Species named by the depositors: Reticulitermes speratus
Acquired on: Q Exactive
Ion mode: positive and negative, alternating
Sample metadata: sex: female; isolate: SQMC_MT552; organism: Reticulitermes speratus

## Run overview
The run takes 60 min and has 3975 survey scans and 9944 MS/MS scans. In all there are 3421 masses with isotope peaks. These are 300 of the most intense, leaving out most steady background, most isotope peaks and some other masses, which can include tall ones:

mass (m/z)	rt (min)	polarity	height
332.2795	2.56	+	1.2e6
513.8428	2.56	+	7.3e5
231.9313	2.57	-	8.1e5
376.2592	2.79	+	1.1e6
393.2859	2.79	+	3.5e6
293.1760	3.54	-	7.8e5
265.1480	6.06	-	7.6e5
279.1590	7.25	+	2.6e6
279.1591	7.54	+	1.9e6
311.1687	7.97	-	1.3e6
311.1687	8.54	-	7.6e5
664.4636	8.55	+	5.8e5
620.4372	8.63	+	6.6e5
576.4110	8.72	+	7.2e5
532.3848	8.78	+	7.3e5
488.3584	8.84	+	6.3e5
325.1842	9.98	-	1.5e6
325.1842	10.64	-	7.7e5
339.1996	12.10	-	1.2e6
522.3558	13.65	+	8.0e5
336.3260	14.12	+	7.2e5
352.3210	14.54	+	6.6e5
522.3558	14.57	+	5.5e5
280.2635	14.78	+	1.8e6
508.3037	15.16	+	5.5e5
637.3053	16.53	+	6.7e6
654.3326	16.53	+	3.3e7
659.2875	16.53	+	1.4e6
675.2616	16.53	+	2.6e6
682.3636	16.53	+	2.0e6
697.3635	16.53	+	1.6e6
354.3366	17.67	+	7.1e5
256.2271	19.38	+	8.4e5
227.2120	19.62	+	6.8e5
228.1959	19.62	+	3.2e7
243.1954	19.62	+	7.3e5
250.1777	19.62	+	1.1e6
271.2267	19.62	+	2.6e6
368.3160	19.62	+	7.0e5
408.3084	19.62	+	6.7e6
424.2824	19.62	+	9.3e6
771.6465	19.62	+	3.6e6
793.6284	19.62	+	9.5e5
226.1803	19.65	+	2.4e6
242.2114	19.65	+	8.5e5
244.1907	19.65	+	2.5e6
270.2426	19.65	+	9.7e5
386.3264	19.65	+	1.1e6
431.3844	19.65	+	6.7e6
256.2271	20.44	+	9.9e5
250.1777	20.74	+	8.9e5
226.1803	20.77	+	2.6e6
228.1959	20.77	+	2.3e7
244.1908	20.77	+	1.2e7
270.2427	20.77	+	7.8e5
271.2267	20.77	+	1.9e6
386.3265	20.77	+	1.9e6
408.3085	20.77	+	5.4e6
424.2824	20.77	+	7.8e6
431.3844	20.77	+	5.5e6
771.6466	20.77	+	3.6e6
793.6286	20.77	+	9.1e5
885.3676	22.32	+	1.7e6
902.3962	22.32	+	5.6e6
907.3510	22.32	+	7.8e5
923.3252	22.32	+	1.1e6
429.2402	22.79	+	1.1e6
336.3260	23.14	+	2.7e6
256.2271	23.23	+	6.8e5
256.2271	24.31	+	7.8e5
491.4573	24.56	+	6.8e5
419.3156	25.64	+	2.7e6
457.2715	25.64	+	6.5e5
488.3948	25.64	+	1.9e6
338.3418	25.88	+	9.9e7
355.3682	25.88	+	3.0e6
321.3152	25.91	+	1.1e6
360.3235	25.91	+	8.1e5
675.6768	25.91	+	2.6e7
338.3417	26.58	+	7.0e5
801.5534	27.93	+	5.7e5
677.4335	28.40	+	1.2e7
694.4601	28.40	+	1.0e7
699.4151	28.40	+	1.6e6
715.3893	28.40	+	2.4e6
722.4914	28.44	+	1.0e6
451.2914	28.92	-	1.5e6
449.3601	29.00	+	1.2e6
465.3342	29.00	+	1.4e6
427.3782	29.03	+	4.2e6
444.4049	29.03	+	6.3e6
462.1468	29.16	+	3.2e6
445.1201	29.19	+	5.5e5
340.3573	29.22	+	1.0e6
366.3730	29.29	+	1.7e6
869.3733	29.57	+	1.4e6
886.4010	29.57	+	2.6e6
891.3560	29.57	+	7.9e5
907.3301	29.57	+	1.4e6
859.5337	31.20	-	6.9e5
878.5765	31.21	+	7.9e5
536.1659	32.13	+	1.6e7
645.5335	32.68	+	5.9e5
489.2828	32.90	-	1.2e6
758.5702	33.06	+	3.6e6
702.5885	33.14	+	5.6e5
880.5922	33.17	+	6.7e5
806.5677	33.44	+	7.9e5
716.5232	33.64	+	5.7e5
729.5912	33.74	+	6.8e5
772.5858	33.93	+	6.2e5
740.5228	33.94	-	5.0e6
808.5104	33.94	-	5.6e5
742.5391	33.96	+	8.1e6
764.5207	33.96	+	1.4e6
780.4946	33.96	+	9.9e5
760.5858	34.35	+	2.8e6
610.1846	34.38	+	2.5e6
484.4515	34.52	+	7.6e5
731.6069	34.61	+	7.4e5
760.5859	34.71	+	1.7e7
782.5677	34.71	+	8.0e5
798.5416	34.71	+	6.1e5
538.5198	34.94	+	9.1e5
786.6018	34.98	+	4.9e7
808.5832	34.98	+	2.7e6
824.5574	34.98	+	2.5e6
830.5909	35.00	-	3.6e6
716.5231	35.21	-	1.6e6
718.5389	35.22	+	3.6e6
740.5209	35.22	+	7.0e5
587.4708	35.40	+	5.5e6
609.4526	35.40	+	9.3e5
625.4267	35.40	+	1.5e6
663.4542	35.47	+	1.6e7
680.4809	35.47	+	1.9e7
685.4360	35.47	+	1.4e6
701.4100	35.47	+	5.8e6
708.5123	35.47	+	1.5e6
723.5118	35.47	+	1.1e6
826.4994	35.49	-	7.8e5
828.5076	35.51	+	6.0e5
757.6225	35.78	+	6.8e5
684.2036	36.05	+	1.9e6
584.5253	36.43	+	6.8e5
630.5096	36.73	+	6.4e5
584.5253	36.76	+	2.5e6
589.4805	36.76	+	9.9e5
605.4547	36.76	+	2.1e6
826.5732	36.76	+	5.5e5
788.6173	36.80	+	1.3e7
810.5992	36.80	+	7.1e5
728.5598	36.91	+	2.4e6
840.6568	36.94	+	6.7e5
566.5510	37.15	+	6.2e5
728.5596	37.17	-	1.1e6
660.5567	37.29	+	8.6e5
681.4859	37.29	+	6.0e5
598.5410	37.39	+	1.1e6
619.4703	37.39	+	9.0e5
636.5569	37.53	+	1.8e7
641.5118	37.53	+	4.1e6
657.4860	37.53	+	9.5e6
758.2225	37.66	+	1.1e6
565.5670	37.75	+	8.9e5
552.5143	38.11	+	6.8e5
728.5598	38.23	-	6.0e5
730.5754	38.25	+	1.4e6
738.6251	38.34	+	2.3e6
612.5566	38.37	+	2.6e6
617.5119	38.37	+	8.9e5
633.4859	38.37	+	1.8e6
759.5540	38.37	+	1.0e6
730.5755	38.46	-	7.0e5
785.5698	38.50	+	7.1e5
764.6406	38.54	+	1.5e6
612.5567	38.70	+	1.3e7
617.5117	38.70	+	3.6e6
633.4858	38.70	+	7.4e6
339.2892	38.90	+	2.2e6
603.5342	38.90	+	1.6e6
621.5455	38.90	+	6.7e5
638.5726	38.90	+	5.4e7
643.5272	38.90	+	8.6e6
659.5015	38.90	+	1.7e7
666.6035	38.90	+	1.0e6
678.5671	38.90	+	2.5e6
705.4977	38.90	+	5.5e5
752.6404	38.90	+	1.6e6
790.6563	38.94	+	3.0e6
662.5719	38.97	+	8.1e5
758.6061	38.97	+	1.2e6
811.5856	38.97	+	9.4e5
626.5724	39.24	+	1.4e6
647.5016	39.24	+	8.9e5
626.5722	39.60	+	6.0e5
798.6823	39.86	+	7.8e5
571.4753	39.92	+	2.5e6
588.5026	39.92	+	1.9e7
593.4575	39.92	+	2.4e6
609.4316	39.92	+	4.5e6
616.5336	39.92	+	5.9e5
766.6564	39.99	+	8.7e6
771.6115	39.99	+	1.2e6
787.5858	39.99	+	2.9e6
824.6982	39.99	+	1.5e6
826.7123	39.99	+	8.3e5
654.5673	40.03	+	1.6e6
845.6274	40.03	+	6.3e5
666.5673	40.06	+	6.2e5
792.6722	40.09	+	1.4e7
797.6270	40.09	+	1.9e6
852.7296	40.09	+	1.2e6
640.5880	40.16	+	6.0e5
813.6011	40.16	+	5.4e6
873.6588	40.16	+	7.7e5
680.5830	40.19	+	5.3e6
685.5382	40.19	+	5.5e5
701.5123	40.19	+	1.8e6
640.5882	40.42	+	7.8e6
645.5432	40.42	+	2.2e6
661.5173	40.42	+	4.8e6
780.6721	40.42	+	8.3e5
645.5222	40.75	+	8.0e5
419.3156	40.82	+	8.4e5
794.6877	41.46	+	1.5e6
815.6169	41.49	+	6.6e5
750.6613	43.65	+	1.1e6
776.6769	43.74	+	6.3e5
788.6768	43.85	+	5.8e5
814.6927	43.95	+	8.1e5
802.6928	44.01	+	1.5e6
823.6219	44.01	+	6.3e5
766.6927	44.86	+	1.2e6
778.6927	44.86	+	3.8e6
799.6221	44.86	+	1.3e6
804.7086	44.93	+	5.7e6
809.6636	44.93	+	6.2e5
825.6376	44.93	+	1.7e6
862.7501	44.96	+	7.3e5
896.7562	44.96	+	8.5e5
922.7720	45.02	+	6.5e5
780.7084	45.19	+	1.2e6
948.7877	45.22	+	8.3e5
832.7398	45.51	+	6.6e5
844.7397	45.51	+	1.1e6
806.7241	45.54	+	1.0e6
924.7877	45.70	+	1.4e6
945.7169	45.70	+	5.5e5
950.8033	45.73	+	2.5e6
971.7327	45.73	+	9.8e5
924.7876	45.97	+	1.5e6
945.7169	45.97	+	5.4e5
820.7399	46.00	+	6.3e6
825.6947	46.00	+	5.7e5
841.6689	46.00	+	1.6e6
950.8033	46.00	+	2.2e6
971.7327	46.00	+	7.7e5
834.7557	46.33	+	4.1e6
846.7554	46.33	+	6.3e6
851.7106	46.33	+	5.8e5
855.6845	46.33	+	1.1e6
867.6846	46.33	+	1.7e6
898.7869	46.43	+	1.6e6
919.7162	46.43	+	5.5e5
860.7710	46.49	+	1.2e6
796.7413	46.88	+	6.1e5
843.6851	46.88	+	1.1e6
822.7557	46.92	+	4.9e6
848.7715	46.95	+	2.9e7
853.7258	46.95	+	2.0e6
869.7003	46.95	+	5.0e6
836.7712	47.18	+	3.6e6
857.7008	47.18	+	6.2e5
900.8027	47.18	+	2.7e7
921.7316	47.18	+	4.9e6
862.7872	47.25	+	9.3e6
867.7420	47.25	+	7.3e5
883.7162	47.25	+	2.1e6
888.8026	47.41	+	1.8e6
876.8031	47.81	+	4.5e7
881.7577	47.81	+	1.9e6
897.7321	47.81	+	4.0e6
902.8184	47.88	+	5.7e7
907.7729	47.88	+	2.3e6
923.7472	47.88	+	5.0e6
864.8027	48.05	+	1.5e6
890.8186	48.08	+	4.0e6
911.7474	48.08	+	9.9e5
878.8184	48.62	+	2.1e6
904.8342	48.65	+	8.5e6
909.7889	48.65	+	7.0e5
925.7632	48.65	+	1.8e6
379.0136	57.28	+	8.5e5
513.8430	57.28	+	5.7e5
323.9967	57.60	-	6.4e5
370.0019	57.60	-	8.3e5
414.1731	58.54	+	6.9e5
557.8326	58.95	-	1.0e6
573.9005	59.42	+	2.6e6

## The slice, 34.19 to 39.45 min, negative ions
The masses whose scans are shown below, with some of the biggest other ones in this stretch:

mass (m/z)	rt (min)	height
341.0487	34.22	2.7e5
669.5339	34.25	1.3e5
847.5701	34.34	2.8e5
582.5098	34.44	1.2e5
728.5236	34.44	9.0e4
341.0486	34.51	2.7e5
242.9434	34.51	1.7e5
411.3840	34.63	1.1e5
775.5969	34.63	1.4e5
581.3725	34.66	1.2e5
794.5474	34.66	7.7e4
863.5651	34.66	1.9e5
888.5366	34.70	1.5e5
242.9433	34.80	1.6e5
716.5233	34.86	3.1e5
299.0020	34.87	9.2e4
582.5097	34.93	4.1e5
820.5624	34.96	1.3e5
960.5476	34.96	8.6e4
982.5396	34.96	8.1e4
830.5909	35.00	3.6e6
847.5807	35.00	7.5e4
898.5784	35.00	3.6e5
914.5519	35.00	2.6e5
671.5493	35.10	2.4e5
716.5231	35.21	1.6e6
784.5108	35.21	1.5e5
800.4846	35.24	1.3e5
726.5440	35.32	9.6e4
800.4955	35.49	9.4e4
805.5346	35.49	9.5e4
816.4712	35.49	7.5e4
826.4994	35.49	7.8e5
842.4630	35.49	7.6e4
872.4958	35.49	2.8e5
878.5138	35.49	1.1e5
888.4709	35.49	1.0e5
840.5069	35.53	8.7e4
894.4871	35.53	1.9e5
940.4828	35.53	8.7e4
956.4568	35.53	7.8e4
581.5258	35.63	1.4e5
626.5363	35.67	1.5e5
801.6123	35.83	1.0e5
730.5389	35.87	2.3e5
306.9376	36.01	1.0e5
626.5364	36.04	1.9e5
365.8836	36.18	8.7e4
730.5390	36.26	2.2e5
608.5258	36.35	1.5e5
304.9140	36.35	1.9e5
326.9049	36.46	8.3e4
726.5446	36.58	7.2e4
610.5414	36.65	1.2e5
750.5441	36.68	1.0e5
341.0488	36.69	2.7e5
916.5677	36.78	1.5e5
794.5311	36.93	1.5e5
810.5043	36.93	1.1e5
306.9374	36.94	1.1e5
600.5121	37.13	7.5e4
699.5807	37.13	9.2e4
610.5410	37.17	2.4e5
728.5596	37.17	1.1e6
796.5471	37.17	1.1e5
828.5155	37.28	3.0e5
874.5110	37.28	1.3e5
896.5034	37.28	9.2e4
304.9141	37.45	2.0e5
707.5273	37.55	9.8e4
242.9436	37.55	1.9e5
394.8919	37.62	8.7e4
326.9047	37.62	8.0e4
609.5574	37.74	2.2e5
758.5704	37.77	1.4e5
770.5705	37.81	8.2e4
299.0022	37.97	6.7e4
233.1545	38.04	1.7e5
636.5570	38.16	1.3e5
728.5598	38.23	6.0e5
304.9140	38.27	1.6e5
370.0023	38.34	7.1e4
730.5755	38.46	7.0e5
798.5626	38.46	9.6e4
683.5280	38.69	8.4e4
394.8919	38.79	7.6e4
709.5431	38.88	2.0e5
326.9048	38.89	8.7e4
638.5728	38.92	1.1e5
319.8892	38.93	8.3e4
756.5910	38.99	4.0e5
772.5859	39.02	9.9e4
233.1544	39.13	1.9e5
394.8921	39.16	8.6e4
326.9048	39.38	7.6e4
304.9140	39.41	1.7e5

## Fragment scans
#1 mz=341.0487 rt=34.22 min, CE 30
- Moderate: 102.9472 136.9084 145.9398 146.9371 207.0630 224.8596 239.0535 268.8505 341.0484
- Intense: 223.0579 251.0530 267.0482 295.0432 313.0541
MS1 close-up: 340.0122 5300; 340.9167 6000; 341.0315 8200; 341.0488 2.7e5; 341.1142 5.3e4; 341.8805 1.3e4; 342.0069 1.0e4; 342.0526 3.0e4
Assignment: Mass differences fit CO to 313.0541, CH2O2 to 295.0432, C2H2O3 to 267.0482. Candidate ion formulas, none certain: C10H17N2O7S2- 0.40.

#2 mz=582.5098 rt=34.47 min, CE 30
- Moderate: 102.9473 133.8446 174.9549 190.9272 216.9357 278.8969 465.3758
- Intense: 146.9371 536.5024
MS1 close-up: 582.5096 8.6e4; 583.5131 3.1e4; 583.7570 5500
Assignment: Tentative composition C35H68NO5-. Much of the strong signal is not assigned to this ion.

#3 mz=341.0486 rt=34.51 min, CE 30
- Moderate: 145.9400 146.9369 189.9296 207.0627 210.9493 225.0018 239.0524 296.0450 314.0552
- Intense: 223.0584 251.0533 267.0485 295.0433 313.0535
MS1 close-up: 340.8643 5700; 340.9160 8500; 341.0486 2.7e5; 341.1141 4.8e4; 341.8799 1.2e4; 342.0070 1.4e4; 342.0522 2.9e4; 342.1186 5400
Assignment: Mass differences fit CH2O2 to 295.0433, C2H2O3 to 267.0485. Candidate ion formulas, none certain: C10H17N2O7S2- 0.11.

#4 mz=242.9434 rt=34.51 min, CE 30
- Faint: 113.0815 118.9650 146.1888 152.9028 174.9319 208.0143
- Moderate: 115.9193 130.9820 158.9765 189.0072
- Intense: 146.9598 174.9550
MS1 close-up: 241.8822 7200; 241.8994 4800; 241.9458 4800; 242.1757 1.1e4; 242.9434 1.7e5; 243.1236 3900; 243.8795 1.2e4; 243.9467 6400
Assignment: Likely inorganic or metal-containing ion. Confidence 0.80.

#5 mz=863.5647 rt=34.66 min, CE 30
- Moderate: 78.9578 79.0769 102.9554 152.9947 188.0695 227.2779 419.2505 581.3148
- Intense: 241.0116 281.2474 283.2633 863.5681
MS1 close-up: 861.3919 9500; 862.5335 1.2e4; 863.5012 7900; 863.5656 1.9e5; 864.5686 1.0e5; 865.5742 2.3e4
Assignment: The ion is C45H84O13P-. This scan alone may not settle the call.

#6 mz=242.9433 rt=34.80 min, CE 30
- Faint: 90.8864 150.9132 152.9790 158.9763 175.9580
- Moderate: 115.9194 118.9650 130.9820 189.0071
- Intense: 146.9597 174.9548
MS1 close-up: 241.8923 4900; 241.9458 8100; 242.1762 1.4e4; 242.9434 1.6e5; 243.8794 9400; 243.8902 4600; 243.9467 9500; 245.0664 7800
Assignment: Likely inorganic or metal-containing ion. This scan alone may not settle the call. Confidence 0.78.

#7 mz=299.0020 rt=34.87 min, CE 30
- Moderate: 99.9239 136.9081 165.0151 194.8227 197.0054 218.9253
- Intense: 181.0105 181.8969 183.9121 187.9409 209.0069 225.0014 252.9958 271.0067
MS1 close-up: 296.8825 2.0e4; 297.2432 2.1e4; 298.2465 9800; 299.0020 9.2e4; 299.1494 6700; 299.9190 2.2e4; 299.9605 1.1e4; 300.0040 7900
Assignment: Mass differences fit CO to 271.0067, C2H2O3 to 225.0014.

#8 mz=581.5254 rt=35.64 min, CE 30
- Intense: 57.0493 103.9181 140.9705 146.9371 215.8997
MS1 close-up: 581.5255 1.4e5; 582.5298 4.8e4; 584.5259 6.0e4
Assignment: Likely inorganic or metal-containing ion. Confidence 0.65.

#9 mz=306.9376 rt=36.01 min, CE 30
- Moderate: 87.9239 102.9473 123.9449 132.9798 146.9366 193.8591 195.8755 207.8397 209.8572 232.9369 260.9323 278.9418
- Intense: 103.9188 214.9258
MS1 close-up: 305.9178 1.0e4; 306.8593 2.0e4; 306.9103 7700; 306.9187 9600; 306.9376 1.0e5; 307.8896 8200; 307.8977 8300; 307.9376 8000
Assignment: Likely inorganic or metal-containing ion. Confidence 0.80.

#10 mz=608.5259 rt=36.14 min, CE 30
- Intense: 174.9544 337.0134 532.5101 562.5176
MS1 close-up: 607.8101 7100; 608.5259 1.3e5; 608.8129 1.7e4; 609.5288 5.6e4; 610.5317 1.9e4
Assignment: Tentative composition C37H70NO5-. Much of the strong signal is not assigned to this ion.

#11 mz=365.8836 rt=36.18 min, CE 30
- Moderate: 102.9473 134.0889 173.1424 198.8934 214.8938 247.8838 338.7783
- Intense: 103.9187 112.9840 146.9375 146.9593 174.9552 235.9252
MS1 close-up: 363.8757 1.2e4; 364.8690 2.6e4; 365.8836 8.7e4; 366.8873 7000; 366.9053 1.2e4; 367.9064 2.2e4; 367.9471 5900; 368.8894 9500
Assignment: Likely inorganic or metal-containing ion. Confidence 0.80.

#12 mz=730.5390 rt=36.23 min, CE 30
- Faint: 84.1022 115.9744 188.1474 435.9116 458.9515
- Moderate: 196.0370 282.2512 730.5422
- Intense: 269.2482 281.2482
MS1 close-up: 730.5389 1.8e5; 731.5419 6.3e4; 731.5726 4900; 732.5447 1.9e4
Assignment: Tentative composition C40H77NO8P-. The call may need more than this one scan.

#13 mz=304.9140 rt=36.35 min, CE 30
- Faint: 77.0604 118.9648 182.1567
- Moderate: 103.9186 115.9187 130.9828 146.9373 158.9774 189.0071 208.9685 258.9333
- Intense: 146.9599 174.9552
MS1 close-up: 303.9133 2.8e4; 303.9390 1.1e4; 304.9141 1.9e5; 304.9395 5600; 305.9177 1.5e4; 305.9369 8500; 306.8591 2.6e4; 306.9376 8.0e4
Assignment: Likely inorganic or metal-containing ion. Confidence 0.80.

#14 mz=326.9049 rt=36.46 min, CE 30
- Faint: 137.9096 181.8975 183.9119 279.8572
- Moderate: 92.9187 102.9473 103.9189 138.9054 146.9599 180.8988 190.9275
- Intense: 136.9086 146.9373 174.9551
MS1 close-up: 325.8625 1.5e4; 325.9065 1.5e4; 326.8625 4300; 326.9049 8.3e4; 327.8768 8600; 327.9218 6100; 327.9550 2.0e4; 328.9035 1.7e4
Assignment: Likely inorganic or metal-containing ion. Confidence 0.80.

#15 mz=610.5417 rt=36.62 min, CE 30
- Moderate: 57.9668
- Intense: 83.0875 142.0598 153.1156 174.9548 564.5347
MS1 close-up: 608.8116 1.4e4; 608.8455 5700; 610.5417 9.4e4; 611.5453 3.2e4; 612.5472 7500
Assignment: Tentative composition C37H72NO5-.

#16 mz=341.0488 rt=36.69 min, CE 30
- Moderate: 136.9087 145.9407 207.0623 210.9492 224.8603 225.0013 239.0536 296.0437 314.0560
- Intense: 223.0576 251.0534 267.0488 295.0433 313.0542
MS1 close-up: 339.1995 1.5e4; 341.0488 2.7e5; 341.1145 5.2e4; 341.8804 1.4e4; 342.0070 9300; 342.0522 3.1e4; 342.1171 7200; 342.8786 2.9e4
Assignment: Mass differences fit CO to 313.0542, CH2O2 to 295.0433, C2H2O3 to 267.0488. Candidate ion formulas, none certain: C10H17N2O7S2- 0.44.

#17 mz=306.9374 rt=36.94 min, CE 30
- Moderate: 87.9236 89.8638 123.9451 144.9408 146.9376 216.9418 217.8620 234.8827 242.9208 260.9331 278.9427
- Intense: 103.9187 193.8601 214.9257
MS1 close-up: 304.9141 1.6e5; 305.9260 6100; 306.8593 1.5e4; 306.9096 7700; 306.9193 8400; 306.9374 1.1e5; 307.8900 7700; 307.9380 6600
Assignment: Likely inorganic or metal-containing ion. Confidence 0.80.

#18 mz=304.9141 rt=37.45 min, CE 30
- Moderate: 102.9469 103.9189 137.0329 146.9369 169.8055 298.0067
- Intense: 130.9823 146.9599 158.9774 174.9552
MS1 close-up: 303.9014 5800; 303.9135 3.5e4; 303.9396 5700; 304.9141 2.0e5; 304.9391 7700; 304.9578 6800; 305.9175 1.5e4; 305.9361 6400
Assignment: Likely inorganic or metal-containing ion. Confidence 0.80.

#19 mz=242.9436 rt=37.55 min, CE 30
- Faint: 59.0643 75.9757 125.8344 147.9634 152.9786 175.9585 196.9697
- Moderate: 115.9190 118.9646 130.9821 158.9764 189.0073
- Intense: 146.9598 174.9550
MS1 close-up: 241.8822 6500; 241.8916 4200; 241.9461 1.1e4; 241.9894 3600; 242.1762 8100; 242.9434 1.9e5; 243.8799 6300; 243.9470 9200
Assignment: Likely inorganic or metal-containing ion. This scan alone may not settle the call. Confidence 0.78.

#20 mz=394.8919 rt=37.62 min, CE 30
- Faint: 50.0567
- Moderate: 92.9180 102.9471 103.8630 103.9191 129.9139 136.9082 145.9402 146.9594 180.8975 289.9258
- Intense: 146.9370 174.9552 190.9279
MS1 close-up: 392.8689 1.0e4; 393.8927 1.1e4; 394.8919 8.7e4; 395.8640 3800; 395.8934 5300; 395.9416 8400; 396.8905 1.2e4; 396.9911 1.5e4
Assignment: Likely inorganic or metal-containing ion. Confidence 0.80.

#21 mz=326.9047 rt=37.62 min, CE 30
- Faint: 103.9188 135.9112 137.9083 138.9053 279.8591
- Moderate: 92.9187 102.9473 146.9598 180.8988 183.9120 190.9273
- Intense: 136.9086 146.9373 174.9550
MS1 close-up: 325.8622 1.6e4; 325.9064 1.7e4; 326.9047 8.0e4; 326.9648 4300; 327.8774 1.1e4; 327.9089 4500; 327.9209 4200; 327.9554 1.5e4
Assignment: Likely inorganic or metal-containing ion. Confidence 0.80.

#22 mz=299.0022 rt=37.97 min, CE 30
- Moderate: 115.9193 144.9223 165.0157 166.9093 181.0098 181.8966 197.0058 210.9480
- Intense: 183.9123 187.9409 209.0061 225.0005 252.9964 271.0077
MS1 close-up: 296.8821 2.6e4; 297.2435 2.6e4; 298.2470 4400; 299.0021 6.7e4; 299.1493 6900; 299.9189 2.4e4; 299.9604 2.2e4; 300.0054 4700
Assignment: Mass differences fit CO to 271.0077, CH2O2 to 252.9964.

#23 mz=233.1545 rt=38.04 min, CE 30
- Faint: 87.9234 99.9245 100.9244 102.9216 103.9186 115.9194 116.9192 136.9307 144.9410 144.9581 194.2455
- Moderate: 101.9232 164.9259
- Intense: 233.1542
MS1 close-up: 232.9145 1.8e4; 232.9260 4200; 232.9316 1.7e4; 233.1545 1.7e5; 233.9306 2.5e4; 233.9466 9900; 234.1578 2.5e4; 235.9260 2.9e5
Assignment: Likely inorganic or metal-containing ion. Confidence 0.80.

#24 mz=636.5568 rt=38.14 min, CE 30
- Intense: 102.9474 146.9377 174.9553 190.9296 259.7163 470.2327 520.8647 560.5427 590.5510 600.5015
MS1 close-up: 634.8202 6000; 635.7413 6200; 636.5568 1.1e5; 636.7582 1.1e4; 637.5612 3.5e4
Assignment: Tentative composition C39H74NO5-. Much of the strong signal is not assigned to this ion.

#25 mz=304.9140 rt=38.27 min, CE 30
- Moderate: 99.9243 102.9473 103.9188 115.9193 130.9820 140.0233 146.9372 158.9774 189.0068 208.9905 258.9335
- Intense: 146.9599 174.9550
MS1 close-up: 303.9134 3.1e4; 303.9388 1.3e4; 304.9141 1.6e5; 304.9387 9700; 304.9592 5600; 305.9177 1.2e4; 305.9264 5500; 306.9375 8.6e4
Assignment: Likely inorganic or metal-containing ion. Confidence 0.80.

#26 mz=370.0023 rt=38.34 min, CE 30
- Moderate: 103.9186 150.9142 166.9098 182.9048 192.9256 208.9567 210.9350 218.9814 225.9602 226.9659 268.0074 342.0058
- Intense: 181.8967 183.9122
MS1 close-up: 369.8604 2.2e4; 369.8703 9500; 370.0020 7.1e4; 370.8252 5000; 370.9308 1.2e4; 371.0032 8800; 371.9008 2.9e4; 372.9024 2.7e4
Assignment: Likely inorganic or metal-containing ion. Confidence 0.80.

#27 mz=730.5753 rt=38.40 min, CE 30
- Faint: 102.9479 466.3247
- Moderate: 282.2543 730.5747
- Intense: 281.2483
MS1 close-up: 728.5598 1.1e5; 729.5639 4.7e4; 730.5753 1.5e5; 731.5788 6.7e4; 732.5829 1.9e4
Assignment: The ion is C41H81NO7P-.

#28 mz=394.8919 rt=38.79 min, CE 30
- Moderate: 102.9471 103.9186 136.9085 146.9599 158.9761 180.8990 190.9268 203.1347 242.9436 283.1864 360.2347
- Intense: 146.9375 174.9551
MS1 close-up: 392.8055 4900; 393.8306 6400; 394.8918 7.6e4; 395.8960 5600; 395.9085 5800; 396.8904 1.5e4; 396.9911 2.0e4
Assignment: Likely inorganic or metal-containing ion. Confidence 0.80.

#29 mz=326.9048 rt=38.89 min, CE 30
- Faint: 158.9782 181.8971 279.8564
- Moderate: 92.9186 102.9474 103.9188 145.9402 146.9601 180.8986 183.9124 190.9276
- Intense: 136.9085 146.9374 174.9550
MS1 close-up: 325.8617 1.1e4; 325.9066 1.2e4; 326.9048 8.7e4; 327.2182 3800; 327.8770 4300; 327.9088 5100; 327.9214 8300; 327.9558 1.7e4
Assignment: Likely inorganic or metal-containing ion. Confidence 0.80.

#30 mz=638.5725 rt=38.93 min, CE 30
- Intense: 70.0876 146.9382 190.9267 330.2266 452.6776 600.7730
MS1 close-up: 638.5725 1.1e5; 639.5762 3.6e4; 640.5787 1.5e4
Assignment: Likely inorganic or metal-containing ion. Confidence 0.65.

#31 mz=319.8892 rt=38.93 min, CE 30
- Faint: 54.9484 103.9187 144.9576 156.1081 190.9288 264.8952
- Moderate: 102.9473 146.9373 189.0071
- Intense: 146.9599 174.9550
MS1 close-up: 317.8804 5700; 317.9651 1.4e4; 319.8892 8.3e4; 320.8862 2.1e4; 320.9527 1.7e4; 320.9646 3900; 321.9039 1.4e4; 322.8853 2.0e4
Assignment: Likely inorganic or metal-containing ion. Confidence 0.80.

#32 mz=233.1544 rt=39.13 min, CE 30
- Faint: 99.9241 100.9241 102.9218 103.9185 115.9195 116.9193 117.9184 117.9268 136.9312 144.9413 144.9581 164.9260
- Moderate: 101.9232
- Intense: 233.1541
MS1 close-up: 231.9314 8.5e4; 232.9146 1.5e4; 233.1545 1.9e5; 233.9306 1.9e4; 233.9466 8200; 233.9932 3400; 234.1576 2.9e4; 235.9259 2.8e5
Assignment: Likely inorganic or metal-containing ion. Confidence 0.80.

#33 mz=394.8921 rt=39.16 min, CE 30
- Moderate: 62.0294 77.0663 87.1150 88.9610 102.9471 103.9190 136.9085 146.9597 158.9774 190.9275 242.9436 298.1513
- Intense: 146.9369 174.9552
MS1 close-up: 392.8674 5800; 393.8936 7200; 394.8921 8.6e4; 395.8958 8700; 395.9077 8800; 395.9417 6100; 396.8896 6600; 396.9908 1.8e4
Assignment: Likely inorganic or metal-containing ion. Confidence 0.80.

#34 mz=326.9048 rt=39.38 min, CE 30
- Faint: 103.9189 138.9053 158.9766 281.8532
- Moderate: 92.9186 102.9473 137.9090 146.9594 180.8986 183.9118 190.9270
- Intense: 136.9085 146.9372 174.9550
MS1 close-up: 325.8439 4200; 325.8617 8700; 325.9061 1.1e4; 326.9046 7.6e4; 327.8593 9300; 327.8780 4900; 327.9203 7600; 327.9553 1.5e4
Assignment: Likely inorganic or metal-containing ion. Confidence 0.80.

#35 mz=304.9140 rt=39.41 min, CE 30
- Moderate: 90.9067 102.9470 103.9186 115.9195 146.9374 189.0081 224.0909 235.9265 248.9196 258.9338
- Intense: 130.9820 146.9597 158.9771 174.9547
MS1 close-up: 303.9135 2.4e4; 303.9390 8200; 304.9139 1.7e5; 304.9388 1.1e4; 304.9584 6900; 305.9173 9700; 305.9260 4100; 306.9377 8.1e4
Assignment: Likely inorganic or metal-containing ion. Confidence 0.80.

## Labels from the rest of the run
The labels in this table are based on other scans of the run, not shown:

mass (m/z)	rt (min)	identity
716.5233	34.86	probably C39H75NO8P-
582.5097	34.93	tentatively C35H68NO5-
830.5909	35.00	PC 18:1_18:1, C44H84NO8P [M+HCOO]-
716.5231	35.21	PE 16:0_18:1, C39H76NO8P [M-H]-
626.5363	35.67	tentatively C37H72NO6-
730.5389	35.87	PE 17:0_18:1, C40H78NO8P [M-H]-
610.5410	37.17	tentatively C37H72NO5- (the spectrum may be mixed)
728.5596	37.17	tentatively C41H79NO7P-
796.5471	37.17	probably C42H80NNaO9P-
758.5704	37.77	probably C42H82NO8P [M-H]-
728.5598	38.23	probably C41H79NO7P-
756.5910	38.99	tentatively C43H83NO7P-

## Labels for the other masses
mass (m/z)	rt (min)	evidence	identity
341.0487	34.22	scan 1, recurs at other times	unassigned (perhaps background, or a peak's tail)
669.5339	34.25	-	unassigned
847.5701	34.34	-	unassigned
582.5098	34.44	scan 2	tentatively C35H68NO5- (the spectrum may be mixed)
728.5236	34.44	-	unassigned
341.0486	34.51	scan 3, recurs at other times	unassigned (perhaps background, or a peak's tail)
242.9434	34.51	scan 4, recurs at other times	probably an inorganic or metal-containing ion (perhaps background, or a peak's tail)
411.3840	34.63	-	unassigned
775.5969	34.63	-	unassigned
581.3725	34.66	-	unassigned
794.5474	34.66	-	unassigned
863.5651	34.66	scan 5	probably C45H84O13P-
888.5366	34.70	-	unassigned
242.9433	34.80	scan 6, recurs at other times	probably an inorganic or metal-containing ion (perhaps background, or a peak's tail)
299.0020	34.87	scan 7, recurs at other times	unassigned (perhaps background, or a peak's tail)
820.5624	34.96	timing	probably [M+Cl]- of the molecule that gives 830.5909 (PC 18:1_18:1)
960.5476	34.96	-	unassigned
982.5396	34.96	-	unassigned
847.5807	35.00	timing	probably [M+NO3]- of the molecule that gives 830.5909 (PC 18:1_18:1)
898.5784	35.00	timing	probably [M+HCOO+HCOONa]- of the molecule that gives 830.5909 (PC 18:1_18:1)
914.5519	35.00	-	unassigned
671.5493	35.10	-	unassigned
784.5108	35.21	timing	probably [M-H+HCOONa]- of the molecule that gives 716.5231 (PE 16:0_18:1)
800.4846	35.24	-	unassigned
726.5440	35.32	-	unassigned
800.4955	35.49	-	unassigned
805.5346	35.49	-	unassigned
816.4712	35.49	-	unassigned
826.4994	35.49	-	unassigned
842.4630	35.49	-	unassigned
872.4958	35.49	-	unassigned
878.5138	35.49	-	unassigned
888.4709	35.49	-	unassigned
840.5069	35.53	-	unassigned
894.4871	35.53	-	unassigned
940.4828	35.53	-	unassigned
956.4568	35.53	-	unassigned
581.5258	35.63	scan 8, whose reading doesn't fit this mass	unassigned
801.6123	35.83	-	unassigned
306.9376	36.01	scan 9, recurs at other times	probably an inorganic or metal-containing ion (perhaps background, or a peak's tail)
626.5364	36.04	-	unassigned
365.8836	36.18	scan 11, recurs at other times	probably an inorganic or metal-containing ion (perhaps background, or a peak's tail)
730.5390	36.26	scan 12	tentatively C40H77NO8P-
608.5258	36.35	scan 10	tentatively C37H70NO5- (the spectrum may be mixed)
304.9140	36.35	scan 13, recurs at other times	probably an inorganic or metal-containing ion (perhaps background, or a peak's tail)
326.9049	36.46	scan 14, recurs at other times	probably an inorganic or metal-containing ion (perhaps background, or a peak's tail)
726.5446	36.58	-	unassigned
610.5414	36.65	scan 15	tentatively C37H72NO5-
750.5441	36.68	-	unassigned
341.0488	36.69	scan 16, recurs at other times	unassigned (perhaps background, or a peak's tail)
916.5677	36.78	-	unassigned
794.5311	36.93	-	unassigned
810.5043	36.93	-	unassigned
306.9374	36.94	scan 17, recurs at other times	probably an inorganic or metal-containing ion (perhaps background, or a peak's tail)
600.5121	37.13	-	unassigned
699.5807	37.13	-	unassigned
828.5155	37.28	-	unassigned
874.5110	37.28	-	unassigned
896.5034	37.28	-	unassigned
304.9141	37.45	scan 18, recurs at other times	probably an inorganic or metal-containing ion (perhaps background, or a peak's tail)
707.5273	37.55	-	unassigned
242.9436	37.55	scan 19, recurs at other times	probably an inorganic or metal-containing ion (perhaps background, or a peak's tail)
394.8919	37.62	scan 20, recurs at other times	probably an inorganic or metal-containing ion (perhaps background, or a peak's tail)
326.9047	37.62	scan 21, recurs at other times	probably an inorganic or metal-containing ion (perhaps background, or a peak's tail)
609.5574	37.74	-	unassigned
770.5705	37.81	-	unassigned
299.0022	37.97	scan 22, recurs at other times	unassigned (perhaps background, or a peak's tail)
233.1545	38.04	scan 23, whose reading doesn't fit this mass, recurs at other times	unassigned (perhaps background, or a peak's tail)
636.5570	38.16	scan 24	tentatively C39H74NO5- (the spectrum may be mixed)
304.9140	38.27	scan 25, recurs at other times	probably an inorganic or metal-containing ion (perhaps background, or a peak's tail)
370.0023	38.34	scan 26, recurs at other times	probably an inorganic or metal-containing ion (perhaps background, or a peak's tail)
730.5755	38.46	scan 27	probably C41H81NO7P-
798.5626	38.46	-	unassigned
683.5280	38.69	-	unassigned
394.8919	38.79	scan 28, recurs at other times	probably an inorganic or metal-containing ion (perhaps background, or a peak's tail)
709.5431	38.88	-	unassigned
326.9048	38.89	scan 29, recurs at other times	probably an inorganic or metal-containing ion (perhaps background, or a peak's tail)
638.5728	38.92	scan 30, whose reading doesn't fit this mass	unassigned
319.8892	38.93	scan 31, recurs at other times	probably an inorganic or metal-containing ion (perhaps background, or a peak's tail)
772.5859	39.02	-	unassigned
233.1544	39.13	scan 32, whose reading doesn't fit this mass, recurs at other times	unassigned (perhaps background, or a peak's tail)
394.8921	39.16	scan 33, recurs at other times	probably an inorganic or metal-containing ion (perhaps background, or a peak's tail)
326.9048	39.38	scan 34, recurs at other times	probably an inorganic or metal-containing ion (perhaps background, or a peak's tail)
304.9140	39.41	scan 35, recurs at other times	probably an inorganic or metal-containing ion (perhaps background, or a peak's tail)

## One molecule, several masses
- At 35.00 min, 4 masses probably come from one molecule, PC 18:1_18:1 (C44H84NO8P): 830.5909 [M+HCOO]-, 820.5624 [M+Cl]-, 847.5807 [M+NO3]- and 898.5784 [M+HCOO+HCOONa]-.
- At 35.21 min, 2 masses probably come from one molecule, PE 16:0_18:1 (C39H76NO8P): 716.5231 [M-H]- and 784.5108 [M-H+HCOONa]-.